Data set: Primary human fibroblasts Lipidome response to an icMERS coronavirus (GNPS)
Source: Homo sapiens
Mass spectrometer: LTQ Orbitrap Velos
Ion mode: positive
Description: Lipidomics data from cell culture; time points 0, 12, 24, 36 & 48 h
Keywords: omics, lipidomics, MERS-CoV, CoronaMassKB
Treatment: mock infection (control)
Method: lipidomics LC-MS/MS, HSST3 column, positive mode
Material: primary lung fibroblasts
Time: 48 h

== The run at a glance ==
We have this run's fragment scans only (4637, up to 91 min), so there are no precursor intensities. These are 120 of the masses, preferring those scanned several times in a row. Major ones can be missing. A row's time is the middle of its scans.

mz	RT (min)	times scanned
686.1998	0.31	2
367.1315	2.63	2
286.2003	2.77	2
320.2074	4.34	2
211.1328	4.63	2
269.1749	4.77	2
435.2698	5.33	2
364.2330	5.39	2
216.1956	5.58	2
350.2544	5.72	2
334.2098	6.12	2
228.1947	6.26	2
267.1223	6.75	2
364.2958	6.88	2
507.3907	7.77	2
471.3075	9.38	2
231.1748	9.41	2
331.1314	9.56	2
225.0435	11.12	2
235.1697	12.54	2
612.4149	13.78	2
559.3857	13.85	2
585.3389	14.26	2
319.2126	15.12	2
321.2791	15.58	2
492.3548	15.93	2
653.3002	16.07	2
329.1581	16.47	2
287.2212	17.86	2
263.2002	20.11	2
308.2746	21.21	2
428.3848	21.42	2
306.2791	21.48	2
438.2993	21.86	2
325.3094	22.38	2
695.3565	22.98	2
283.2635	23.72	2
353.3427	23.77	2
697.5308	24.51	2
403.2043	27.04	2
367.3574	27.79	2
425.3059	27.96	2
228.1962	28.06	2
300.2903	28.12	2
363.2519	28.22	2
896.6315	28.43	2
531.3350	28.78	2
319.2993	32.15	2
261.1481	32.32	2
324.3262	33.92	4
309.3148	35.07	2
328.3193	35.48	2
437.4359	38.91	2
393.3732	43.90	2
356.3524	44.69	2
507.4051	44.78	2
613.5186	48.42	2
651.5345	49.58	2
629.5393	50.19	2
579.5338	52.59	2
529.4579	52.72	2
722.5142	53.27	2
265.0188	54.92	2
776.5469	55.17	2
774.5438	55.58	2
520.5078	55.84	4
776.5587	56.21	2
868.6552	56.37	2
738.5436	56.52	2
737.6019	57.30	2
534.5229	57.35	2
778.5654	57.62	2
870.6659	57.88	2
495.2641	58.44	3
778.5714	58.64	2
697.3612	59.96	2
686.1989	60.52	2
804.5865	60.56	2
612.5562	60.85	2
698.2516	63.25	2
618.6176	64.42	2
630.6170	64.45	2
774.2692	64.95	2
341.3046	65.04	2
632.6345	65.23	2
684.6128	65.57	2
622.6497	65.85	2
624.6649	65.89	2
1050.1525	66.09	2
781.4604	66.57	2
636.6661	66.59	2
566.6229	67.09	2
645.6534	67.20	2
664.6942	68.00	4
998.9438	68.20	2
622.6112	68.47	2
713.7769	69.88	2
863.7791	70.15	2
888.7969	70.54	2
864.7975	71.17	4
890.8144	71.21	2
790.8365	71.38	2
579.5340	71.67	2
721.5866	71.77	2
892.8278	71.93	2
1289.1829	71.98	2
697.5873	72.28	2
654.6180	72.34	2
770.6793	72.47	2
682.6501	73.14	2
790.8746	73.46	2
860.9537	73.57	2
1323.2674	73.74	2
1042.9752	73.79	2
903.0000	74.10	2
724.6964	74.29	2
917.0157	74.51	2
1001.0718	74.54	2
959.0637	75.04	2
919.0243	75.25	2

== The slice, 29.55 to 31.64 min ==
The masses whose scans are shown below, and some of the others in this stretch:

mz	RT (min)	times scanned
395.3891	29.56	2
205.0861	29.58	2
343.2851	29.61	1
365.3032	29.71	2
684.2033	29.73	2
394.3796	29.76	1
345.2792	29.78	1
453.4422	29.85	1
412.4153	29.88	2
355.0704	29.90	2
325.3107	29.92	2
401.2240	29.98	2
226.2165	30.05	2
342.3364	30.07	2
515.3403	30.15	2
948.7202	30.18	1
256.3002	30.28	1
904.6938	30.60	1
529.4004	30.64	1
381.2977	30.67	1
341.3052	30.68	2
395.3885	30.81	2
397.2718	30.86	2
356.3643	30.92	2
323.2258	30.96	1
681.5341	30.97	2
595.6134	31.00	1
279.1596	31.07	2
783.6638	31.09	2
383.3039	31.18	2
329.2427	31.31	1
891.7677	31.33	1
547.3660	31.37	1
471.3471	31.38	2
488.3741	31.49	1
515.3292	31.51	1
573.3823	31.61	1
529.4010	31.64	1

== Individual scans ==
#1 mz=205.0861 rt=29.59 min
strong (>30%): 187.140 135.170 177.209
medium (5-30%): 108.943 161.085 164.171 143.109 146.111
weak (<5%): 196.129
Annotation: Ion formula C12H13O3+; adduct and structure open. A better scan would help confirm this. Much of the strong signal is not assigned to this ion.

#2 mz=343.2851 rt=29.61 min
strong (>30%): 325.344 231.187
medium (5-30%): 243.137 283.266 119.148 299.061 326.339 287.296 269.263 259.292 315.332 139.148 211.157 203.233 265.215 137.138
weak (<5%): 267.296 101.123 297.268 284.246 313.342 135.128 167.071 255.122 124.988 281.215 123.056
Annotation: Precursor loses C2H4O2 to 283.266. By mass alone: 139.148 C10H19+.

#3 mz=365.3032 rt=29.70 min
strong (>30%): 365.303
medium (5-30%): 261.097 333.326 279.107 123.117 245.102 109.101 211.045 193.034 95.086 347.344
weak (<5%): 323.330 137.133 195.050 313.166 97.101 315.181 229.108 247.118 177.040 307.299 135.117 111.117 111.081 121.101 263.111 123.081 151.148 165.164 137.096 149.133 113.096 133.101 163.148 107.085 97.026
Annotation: By mass alone: 111.117 C8H15+, 97.101 C7H13+.

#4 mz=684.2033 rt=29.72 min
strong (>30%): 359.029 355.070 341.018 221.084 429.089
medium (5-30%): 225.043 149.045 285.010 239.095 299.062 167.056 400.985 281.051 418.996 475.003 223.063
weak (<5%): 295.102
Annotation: Reads as siloxane background ion. (p = 0.95)

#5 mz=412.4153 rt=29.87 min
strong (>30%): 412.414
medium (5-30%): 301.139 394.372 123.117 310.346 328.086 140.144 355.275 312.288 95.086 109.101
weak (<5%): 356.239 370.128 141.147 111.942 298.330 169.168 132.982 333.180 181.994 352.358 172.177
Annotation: Ion formula probably C26H54NO2+. A better scan would help confirm this.

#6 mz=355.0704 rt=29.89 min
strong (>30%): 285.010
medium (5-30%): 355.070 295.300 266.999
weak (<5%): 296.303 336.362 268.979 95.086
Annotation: Reads as siloxane background ion. (p = 0.95)

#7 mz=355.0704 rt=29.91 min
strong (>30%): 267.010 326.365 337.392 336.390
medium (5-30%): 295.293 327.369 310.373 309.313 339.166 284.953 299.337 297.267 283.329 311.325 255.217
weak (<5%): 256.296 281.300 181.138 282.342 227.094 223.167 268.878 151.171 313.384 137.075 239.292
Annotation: Reads as siloxane background ion. A better scan would help confirm this. (p = 0.93)

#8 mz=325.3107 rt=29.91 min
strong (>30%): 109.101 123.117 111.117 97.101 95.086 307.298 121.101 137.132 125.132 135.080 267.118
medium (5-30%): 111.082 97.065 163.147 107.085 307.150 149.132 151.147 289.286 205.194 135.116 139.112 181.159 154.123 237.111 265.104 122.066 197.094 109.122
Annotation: C21H41O2+; most likely C21H40O2 as [M+H]+. No structure assigned. (p = 0.87).
Fragment ions: 307.298 C21H39O+ (H2O lost); 289.286 C21H37+ (2 H2O lost); 181.159 C12H21O+; 163.147 C12H19+; 151.147 C11H19+; 149.132 C11H17+; 139.112 C9H15O+; 137.132 C10H17+; 135.116 C10H15+; 125.132 C9H17+; 123.117 C9H15+; 121.101 C9H13+; 111.117 C8H15+; 111.082 C7H11O+; 109.101 C8H13+; 107.085 C8H11+; 97.101 C7H13+; 97.065 C6H9O+; 95.086 C7H11+

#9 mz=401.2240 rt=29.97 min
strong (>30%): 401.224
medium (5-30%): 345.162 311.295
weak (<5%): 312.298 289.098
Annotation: Ion formula C24H30N2NaO2+; adduct and structure open. Another ion of the same compound would help confirm this.

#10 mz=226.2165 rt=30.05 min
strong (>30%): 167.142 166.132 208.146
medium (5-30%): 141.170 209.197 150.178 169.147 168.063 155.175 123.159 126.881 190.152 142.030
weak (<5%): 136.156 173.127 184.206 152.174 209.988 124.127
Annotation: Ion formula probably C14H28NO+. A better scan would help confirm this. Much of the strong signal is not assigned to this ion.

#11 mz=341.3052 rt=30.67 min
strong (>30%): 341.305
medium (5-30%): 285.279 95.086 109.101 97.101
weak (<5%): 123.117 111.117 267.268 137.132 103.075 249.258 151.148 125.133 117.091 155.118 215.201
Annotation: Probably MG 18:0, C21H42O4, as [M+H-H2O]+. (p = 0.83).
Fragment ions: 341.305 C21H41O3+ precursor; 285.279 C18H37O2+ (C3H4O lost); 267.268 C18H35O+ (C3H6O2 lost); 249.258 C18H33+ (C3H8O3 lost); 215.201 C13H27O2+; 151.148 C11H19+; 137.132 C10H17+; 125.133 C9H17+; 123.117 C9H15+; 117.091 C6H13O2+; 111.117 C8H15+; 109.101 C8H13+; 103.075 C5H11O2+; 97.101 C7H13+; 95.086 C7H11+

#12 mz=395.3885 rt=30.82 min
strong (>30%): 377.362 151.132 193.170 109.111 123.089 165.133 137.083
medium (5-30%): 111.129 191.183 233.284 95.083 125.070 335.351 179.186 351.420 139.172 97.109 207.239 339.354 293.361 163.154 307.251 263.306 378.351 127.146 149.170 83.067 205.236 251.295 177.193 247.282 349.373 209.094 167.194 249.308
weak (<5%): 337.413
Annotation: Ion formula probably C26H51O2+. A better scan would help confirm this. Much of the strong signal is not assigned to this ion.

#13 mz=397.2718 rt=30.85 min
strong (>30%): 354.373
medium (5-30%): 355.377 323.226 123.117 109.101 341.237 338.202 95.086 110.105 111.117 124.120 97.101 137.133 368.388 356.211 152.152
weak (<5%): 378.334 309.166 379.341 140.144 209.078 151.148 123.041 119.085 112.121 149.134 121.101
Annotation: By mass alone: 111.117 C8H15+, 97.101 C7H13+.

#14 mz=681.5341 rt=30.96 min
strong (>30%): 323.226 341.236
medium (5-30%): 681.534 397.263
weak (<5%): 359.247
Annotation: Ranked ion formulas (unconfirmed): C37H79O6P2+, score 0.37; C39H74N2O5P+, score 0.09.

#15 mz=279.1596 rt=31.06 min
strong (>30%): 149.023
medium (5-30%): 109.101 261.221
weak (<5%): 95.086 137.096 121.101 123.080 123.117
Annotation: C16H23O4+; most likely C16H22O4 as [M+H]+. No structure assigned. (p = 0.94). Likely class: Benzene and substituted derivatives.
Fragment ions: 149.023 C8H5O3+; 137.096 C9H13O+; 109.101 C8H13+; 95.086 C7H11+

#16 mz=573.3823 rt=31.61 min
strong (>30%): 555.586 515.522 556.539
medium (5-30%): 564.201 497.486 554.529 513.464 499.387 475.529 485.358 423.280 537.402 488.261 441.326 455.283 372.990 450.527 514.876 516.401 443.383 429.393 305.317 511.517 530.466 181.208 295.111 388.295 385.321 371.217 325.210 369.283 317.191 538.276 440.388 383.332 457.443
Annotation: Precursor loses HCl to 537.402, C2H2O3 to 499.387.

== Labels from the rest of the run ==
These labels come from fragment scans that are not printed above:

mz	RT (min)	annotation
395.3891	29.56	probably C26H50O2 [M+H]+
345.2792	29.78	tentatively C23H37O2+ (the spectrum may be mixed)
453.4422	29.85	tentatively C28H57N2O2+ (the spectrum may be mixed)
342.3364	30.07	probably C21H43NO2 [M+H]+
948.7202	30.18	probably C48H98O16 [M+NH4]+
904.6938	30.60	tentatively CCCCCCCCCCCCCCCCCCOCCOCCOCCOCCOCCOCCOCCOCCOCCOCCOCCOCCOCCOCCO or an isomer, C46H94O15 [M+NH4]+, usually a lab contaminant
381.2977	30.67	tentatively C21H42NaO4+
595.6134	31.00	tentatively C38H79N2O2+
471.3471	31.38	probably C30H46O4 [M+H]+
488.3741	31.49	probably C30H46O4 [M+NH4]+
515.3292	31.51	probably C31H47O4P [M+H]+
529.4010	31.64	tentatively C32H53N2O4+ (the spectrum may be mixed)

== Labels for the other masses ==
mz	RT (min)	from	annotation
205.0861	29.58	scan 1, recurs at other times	probably C12H13O3+ (the spectrum may be mixed) (perhaps background, or a peak's tail)
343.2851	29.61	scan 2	unknown
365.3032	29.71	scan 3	unknown
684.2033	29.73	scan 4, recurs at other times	probably a siloxane background ion (perhaps background, or a peak's tail)
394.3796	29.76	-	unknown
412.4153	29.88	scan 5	tentatively C26H54NO2+
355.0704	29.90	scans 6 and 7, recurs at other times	probably a siloxane background ion (perhaps background, or a peak's tail)
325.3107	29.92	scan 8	probably C21H40O2 [M+H]+
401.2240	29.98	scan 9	probably C24H30N2NaO2+
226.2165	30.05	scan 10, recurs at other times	tentatively C14H28NO+ (the spectrum may be mixed) (perhaps background, or a peak's tail)
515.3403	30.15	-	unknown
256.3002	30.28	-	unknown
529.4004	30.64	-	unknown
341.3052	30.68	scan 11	likely MG 18:0, C21H42O4 [M+H-H2O]+
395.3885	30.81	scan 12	tentatively C26H51O2+ (the spectrum may be mixed)
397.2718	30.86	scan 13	unknown
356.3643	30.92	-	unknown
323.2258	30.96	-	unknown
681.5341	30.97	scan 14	unknown
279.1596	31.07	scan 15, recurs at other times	probably C16H22O4 [M+H]+ (perhaps background, or a peak's tail)
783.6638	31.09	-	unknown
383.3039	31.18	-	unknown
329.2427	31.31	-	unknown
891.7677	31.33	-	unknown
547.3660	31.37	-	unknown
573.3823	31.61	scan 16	unknown